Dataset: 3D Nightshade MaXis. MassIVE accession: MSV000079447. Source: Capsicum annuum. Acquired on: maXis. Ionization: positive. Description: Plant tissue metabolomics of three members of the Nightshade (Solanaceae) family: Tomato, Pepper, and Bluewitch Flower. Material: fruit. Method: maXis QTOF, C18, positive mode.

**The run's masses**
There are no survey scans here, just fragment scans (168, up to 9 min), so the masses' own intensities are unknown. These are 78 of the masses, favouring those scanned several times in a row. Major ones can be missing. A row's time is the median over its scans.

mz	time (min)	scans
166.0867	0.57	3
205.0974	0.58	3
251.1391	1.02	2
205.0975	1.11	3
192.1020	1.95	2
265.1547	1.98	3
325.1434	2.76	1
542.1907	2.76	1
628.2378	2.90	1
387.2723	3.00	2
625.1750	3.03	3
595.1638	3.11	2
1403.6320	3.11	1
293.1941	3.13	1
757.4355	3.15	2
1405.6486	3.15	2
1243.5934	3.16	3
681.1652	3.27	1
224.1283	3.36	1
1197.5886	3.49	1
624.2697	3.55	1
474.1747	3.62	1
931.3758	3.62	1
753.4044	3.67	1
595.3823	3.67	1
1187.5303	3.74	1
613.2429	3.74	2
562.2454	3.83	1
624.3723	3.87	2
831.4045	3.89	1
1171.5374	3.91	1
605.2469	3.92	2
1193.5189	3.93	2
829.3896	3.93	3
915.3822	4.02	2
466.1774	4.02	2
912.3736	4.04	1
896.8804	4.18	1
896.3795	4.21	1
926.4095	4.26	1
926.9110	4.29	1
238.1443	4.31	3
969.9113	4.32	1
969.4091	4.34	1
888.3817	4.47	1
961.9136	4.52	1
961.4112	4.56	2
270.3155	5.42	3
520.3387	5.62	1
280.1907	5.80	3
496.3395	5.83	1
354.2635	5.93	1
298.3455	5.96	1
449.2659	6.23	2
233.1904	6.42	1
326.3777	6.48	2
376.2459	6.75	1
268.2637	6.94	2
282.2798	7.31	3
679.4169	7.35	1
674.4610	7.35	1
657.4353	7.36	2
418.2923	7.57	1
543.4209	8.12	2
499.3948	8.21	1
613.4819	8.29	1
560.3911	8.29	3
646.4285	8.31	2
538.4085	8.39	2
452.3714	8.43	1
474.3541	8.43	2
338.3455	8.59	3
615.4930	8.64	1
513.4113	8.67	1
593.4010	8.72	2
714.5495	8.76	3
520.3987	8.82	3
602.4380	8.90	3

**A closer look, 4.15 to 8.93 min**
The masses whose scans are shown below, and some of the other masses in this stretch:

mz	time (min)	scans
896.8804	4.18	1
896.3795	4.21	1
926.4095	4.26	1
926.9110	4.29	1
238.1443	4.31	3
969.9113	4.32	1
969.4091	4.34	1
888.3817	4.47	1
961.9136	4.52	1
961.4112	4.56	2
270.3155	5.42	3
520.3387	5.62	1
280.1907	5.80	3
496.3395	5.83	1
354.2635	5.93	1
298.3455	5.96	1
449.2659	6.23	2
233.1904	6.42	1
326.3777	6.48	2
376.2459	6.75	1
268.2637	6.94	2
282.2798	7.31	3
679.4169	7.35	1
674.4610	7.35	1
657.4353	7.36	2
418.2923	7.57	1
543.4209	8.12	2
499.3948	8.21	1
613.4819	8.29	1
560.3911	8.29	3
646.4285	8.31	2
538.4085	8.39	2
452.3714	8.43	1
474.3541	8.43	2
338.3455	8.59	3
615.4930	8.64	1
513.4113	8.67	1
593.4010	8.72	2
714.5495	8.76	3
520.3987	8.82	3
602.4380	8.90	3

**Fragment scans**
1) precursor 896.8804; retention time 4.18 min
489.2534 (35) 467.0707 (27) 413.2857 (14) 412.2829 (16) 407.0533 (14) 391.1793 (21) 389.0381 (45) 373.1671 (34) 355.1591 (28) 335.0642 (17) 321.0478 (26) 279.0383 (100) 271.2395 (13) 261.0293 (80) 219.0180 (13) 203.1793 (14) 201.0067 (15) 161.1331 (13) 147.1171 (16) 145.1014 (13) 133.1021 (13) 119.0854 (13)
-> Fragments with one fitting formula: 161.1331 C12H17+, 147.1171 C11H15+, 145.1014 C11H13+, 133.1021 C10H13+, 119.0854 C9H11+.

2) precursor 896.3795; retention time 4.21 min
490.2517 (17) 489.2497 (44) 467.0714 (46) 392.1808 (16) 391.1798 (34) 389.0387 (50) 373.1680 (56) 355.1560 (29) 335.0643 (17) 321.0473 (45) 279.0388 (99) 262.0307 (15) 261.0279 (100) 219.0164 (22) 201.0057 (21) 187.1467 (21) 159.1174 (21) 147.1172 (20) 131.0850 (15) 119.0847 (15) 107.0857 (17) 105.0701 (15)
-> Fragments with one fitting formula: 159.1174 C12H15+, 147.1172 C11H15+, 107.0857 C8H11+, 105.0701 C8H9+.

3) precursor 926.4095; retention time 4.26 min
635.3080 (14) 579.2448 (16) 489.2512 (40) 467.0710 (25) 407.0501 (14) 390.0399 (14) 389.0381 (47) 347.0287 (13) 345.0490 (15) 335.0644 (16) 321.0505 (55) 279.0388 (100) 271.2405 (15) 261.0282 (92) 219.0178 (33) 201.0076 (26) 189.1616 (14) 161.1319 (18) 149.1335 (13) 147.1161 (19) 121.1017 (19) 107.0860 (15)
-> Fragments with one fitting formula: 149.1335 C11H17+, 121.1017 C9H13+, 107.0860 C8H11+.

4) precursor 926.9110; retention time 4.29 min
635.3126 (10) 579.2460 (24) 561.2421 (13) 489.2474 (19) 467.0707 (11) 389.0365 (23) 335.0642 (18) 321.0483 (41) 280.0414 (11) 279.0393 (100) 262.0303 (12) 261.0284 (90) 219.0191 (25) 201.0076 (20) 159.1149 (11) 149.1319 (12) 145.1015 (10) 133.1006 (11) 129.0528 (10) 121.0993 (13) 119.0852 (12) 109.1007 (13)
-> Fragments with one fitting formula: 145.1015 C11H13+, 119.0852 C9H11+.

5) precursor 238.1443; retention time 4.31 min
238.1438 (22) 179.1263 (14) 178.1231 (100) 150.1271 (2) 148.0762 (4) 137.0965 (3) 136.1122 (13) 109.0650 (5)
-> Ion C13H20NO3+, likely [M+H]+ of C13H19NO3; structure open.
Peak formulas, by exact mass: 109.0650 C7H9O+; 136.1122 C9H14N+; 148.0762 C9H10NO+; 178.1231 C11H16NO+; 238.1438 C13H20NO3+ precursor

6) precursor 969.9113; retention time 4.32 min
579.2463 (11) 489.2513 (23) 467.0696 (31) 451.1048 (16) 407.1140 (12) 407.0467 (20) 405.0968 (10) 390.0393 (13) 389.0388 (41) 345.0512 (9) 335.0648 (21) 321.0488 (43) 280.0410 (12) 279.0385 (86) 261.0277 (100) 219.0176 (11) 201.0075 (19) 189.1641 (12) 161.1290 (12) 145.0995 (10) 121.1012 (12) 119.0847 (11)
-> Fragments with one fitting formula: 121.1012 C9H13+.

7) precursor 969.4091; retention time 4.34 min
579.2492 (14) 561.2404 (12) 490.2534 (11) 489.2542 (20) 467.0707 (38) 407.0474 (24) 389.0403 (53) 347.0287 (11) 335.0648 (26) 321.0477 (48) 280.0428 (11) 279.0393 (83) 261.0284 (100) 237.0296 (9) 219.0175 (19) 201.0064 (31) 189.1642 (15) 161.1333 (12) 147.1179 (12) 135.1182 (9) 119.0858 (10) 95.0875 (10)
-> Fragments with one fitting formula: 161.1333 C12H17+, 147.1179 C11H15+, 119.0858 C9H11+.

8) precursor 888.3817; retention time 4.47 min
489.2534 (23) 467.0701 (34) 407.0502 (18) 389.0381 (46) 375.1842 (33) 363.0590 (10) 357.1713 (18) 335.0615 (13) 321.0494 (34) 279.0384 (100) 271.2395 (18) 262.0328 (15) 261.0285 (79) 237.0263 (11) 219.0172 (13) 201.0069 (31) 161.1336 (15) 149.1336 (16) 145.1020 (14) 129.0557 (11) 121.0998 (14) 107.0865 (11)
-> Fragments with one fitting formula: 161.1336 C12H17+, 149.1336 C11H17+, 145.1020 C11H13+, 107.0865 C8H11+.

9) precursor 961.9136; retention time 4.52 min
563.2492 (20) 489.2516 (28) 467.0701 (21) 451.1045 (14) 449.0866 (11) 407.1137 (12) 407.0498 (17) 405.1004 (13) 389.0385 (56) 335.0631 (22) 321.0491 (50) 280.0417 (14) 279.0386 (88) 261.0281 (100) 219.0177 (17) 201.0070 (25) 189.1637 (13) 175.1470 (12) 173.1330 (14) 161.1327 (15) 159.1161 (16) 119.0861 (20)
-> Fragments with one fitting formula: 173.1330 C13H17+, 161.1327 C12H17+, 119.0861 C9H11+.

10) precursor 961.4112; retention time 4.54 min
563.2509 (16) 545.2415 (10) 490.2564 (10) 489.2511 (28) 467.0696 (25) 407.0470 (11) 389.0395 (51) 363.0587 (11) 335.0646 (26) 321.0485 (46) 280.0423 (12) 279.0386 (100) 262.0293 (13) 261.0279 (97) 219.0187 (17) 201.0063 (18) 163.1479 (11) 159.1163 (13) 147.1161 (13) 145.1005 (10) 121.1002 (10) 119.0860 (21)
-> Fragments with one fitting formula: 163.1479 C12H19+, 119.0860 C9H11+.

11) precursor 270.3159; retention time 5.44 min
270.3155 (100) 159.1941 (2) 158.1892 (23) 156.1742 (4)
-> [M]+ of C18H40N, probably Dimethyldioctylammonium, CCCCCCCC[N+](C)(C)CCCCCCCC. Likely class: Organonitrogen compounds.
Peak formulas, by exact mass: 156.1742 C10H22N+; 158.1892 C10H24N+; 270.3155 C18H40N+ precursor
Structure candidates for C18H40N [M]+, most likely first: Dimethyldioctylammonium, CCCCCCCC[N+](C)(C)CCCCCCCC 0.83; something else 0.17

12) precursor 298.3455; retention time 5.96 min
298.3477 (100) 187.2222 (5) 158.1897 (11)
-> Ion formula C20H44N+; adduct and structure open. This scan alone may not settle the call.
Peak formulas, by exact mass: 158.1897 C10H24N+; 298.3477 C20H44N+ precursor

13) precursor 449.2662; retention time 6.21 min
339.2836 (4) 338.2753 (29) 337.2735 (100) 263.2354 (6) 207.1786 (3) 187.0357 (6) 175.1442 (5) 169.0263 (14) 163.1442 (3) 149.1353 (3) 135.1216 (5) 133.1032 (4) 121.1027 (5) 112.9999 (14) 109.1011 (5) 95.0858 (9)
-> Tentatively CCCCCC=CCC=CCCCCCCCC(=O)OCC(O)COP(=O)(O)OC or a related isomer (C22H41O7P, [M+H]+). Likely class: Glycerophospholipids.
Peak formulas, by exact mass: 95.0858 C7H11+; 109.1011 C8H13+; 112.9999 CH6O4P+; 169.0263 C4H10O5P+; 187.0357 C4H12O6P+; 263.2354 C18H31O+; 337.2735 C21H37O3+

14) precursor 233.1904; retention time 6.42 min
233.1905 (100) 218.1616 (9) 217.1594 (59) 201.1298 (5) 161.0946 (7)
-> Ion formula C16H25O+; adduct and structure open. This scan alone may not settle the call.
Peak formulas, by exact mass: 217.1594 C15H21O+; 233.1905 C16H25O+ precursor

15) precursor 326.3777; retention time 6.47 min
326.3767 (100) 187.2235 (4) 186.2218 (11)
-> Didecyl-dimethylammonium, CCCCCCCCCC[N+](C)(C)CCCCCCCCCC or a close isomer (C22H48N, [M]+).
Peak formulas, by exact mass: 186.2218 C12H28N+; 326.3767 C22H48N+ precursor

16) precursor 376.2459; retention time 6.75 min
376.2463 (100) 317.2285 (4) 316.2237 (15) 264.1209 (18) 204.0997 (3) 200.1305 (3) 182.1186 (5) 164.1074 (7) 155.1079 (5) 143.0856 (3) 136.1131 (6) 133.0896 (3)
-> Ion C20H35NNaO4+, likely [M+Na]+ of C20H35NO4; structure open.
Peak formulas, by exact mass: 136.1131 C9H14N+; 143.0856 C11H11+; 155.1079 C9H15O2+; 164.1074 C10H14NO+; 182.1186 C10H16NO2+; 204.0997 C10H15NNaO2+; 264.1209 C12H19NNaO4+; 316.2237 C18H31NNaO2+; 376.2463 C20H35NNaO4+ precursor

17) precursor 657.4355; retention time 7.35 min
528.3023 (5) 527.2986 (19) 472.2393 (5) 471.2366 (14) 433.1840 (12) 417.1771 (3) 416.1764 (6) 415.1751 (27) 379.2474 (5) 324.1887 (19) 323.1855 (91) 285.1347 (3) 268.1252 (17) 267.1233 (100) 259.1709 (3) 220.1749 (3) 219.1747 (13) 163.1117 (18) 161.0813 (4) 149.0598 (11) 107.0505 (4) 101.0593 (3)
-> [M+H]+ of C39H60O8; best candidate, uncertain: CC(C)(C)c1cc(CCC(=O)OCC(CO)(CO)COC(=O)CCc2cc(C(C)(C)C)c(O)c(C(C)(C)C)c2)cc(C(C)(C)C)c1O. Likely class: Benzene and substituted derivatives.
Peak formulas, by exact mass: 149.0598 C9H9O2+; 161.0813 C7H13O4+; 163.1117 C11H15O+; 219.1747 C15H23O+; 267.1233 C14H19O5+; 323.1855 C18H27O5+; 379.2474 C22H35O5+; 415.1751 C23H27O7+; 433.1840 C23H29O8+; 471.2366 C27H35O7+; 527.2986 C31H43O7+
Structure candidates for C39H60O8 [M+H]+, most likely first: CC(C)(C)c1cc(CCC(=O)OCC(CO)(CO)COC(=O)CCc2cc(C(C)(C)C)c(O)c(C(C)(C)C)c2)cc(C(C)(C)C)c1O 0.65; CC(C)(C)c1cc(CCC(=O)OCC(C)(COC(=O)CCc2cc(C(C)(C)C)c(O)c(C(C)(C)C)c2)C(O)O)cc(C(C)(C)C)c1O 0.07; something else 0.28

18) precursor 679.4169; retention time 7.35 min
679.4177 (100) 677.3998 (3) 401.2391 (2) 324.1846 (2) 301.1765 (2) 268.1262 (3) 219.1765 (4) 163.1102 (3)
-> Comes out with scan 17, and the two masses fit one molecule, C39H60O8, as [M+H]+ there and [M+Na]+ here. The ion is then C39H60NaO8+.
Peak formulas, by exact mass: 163.1102 C9H16NaO+; 301.1765 C17H26NaO3+; 679.4177 C39H60NaO8+ precursor
Structure candidates for C39H60O8 [M+Na]+, most likely first: CC(C)(C)c1cc(CCC(=O)OCC(CO)(CO)COC(=O)CCc2cc(C(C)(C)C)c(O)c(C(C)(C)C)c2)cc(C(C)(C)C)c1O 0.22; something else 0.78

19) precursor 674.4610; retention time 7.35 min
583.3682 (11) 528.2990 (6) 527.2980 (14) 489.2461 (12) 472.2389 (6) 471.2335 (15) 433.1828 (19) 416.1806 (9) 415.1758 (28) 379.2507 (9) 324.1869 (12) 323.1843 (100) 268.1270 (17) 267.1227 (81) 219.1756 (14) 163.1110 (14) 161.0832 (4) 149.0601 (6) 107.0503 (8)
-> Elutes with scan 17, and together they fit one molecule, C39H60O8, as [M+H]+ there and [M+NH4]+ here. [M+NH4]+ of C39H60O8, probably CC(C)(C)c1cc(CCC(=O)OCC(CO)(CO)COC(=O)CCc2cc(C(C)(C)C)c(O)c(C(C)(C)C)c2)cc(C(C)(C)C)c1O.
Peak formulas, by exact mass: 107.0503 C7H7O+ hydroxybenzyl; 149.0601 C9H9O2+; 163.1110 C11H15O+; 219.1756 C15H23O+; 267.1227 C14H19O5+; 323.1843 C18H27O5+; 433.1828 C23H29O8+; 489.2461 C27H37O8+
Structure candidates for C39H60O8 [M+NH4]+, most likely first: CC(C)(C)c1cc(CCC(=O)OCC(CO)(CO)COC(=O)CCc2cc(C(C)(C)C)c(O)c(C(C)(C)C)c2)cc(C(C)(C)C)c1O 0.76; something else 0.24

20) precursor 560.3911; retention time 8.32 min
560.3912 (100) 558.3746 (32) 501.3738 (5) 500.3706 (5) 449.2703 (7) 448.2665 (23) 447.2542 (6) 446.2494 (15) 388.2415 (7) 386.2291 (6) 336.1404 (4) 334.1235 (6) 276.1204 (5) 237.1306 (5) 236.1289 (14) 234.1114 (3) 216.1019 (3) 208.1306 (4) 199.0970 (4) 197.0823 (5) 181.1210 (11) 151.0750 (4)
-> Ion C31H55NNaO6+, likely [M+Na]+ of C31H55NO6; structure open. This scan alone may not settle the call.
Peak formulas, by exact mass: 151.0750 C9H11O2+; 197.0823 C10H13O4+; 199.0970 C10H15O4+; 208.1306 C10H19NNaO2+; 216.1019 C13H14NO2+; 236.1289 C13H18NO3+; 276.1204 C13H19NNaO4+; 334.1235 C15H21NNaO6+; 336.1404 C15H23NNaO6+; 386.2291 C21H33NNaO4+; 446.2494 C23H37NNaO6+; 448.2665 C23H39NNaO6+; 500.3706 C29H51NNaO4+; 560.3912 C31H55NNaO6+ precursor

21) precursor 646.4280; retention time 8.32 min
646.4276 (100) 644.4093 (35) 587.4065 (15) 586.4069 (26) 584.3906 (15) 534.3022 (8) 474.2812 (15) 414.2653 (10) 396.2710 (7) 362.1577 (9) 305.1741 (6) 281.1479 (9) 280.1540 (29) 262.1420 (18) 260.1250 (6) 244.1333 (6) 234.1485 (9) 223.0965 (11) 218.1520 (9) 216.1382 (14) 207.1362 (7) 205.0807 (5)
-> Ion C35H61NNaO8+, likely [M+Na]+ of C35H61NO8; structure open. This scan alone may not settle the call.
Peak formulas, by exact mass: 216.1382 C14H18NO+; 223.0965 C12H15O4+; 234.1485 C14H20NO2+; 244.1333 C15H18NO2+; 260.1250 C13H19NNaO3+; 362.1577 C17H25NNaO6+; 474.2812 C25H41NNaO6+; 534.3022 C27H45NNaO8+; 586.4069 C33H57NNaO6+; 646.4276 C35H61NNaO8+ precursor

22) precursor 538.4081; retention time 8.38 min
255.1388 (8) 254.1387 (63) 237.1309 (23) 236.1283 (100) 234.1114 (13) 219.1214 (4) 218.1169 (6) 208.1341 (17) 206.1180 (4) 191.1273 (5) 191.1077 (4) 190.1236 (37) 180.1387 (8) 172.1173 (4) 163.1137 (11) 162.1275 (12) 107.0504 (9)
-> Tentative composition C31H56NO6+.
Peak formulas, by exact mass: 107.0504 C7H7O+; 162.1275 C11H16N+; 180.1387 C11H18NO+; 190.1236 C12H16NO+; 191.1077 C12H15O2+; 206.1180 C12H16NO2+; 208.1341 C12H18NO2+; 218.1169 C13H16NO2+; 219.1214 C10H19O5+; 234.1114 C13H16NO3+; 236.1283 C13H18NO3+; 254.1387 C13H20NO4+; 255.1388 C17H19O2+

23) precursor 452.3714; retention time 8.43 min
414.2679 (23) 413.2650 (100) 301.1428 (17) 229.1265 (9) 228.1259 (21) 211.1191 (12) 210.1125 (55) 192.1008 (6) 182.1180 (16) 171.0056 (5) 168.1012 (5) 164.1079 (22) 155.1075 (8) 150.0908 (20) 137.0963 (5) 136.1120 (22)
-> Fragments with one fitting formula: 164.1079 C10H14NO+, 155.1075 C9H15O2+, 136.1120 C9H14N+.

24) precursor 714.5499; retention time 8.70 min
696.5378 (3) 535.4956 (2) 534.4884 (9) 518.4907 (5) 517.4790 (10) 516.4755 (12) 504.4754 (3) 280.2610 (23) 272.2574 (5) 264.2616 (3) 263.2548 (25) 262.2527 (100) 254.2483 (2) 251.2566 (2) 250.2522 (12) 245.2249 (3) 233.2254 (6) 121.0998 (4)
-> Tentatively the lipid HexCer 34:2;O3 (C40H75NO9, [M+H]+).
Peak formulas, by exact mass: 121.0998 C9H13+; 233.2254 C17H29+; 250.2522 C17H32N+; 262.2527 C18H32N+; 272.2574 C16H34NO2+; 280.2610 C18H34NO+; 516.4755 C34H62NO2+; 518.4907 C34H64NO2+; 534.4884 C34H64NO3+

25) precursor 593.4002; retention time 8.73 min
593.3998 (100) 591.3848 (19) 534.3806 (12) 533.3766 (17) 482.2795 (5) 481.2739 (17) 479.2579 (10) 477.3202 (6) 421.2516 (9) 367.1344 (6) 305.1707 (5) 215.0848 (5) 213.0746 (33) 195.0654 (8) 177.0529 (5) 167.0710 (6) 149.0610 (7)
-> [M+Na]+ of C32H58O8; best candidate, uncertain: tris(2-ethylhexyl) 2-acetyloxypropane-1,2,3-tricarboxylate, CCCCC(CC)COC(=O)CC(CC(=O)OCC(CC)CCCC)(OC(C)=O)C(=O)OCC(CC)CCCC.
Peak formulas, by exact mass: 167.0710 C9H11O3+; 177.0529 C8H10NaO3+; 195.0654 C10H11O4+; 305.1707 C16H26NaO4+; 367.1344 C16H24NaO8+; 477.3202 C26H46NaO6+; 479.2579 C24H40NaO8+; 481.2739 C24H42NaO8+; 533.3766 C30H54NaO6+; 593.3998 C32H58NaO8+ precursor
Structure candidates for C32H58O8 [M+Na]+, most likely first: tris(2-ethylhexyl) 2-acetyloxypropane-1,2,3-tricarboxylate, CCCCC(CC)COC(=O)CC(CC(=O)OCC(CC)CCCC)(OC(C)=O)C(=O)OCC(CC)CCCC 0.57; CC(=O)OC(CC(=O)OCCCCCC(C)C)(CC(=O)OCCCCCC(C)C)C(=O)OCCCCCC(C)C 0.06; something else 0.37

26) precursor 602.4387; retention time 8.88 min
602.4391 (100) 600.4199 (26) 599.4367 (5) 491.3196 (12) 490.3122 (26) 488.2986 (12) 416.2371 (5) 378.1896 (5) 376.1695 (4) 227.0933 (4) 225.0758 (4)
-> Tentative composition C34H61NNaO6+. This scan alone may not settle the call.
Peak formulas, by exact mass: 225.0758 C11H13O5+; 378.1896 C18H29NNaO6+; 416.2371 C22H35NNaO5+; 488.2986 C26H43NNaO6+; 490.3122 C26H45NNaO6+; 602.4391 C34H61NNaO6+ precursor

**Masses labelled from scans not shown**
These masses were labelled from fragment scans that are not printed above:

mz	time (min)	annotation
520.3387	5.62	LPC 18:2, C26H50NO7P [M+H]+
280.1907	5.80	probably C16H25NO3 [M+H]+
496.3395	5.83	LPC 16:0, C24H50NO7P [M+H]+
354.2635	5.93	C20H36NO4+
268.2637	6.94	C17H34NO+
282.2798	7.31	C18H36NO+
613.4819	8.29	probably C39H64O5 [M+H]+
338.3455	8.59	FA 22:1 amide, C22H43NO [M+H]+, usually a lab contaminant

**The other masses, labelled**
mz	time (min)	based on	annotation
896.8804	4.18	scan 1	unassigned
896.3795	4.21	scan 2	unassigned
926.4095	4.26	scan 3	unassigned
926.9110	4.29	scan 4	unassigned
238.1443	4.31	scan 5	probably C13H19NO3 [M+H]+
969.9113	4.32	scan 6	unassigned
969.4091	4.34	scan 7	unassigned
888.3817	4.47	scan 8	unassigned
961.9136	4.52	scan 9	unassigned
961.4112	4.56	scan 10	unassigned
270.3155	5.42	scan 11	likely Dimethyldioctylammonium, C18H40N [M]+, usually a lab contaminant
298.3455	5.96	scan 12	probably C20H44N+
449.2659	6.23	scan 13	tentatively CCCCCC=CCC=CCCCCCCCC(=O)OCC(O)COP(=O)(O)OC or an isomer, C22H41O7P [M+H]+
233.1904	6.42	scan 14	probably C16H25O+
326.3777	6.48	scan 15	Didecyl-dimethylammonium or an isomer, C22H48N [M]+, usually a lab contaminant
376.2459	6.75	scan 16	probably C20H35NO4 [M+Na]+
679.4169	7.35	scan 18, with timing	probably [M+Na]+ of the molecule that gives 674.4610 (C39H60O8), usually a lab contaminant
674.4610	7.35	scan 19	likely CC(C)(C)c1cc(CCC(=O)OCC(CO)(CO)COC(=O)CCc2cc(C(C)(C)C)c(O)c(C(C)(C)C)c2)cc(C(C)(C)C)c1O, C39H60O8 [M+NH4]+, usually a lab contaminant
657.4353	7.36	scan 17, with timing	probably [M+H]+ of the molecule that gives 674.4610 (C39H60O8), usually a lab contaminant
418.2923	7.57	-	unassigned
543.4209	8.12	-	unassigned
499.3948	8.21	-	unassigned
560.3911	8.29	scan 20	probably C31H55NO6 [M+Na]+
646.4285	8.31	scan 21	probably C35H61NO8 [M+Na]+
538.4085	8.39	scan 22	tentatively C31H56NO6+
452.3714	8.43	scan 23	unassigned
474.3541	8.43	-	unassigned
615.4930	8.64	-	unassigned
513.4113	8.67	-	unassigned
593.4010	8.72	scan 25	tentatively tris(2-ethylhexyl) 2-acetyloxypropane-1,2,3-tricarboxylate, C32H58O8 [M+Na]+, usually a lab contaminant
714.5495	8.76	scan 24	tentatively HexCer 34:2;O3, C40H75NO9 [M+H]+
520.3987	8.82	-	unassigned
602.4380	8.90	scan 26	tentatively C34H61NNaO6+

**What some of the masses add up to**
- At 7.35 min, 3 masses probably come from one molecule, likely CC(C)(C)c1cc(CCC(=O)OCC(CO)(CO)COC(=O)CCc2cc(C(C)(C)C)c(O)c(C(C)(C)C)c2)cc(C(C)(C)C)c1O (C39H60O8), usually a lab contaminant: 674.4610 [M+NH4]+, 657.4353 [M+H]+ and 679.4169 [M+Na]+.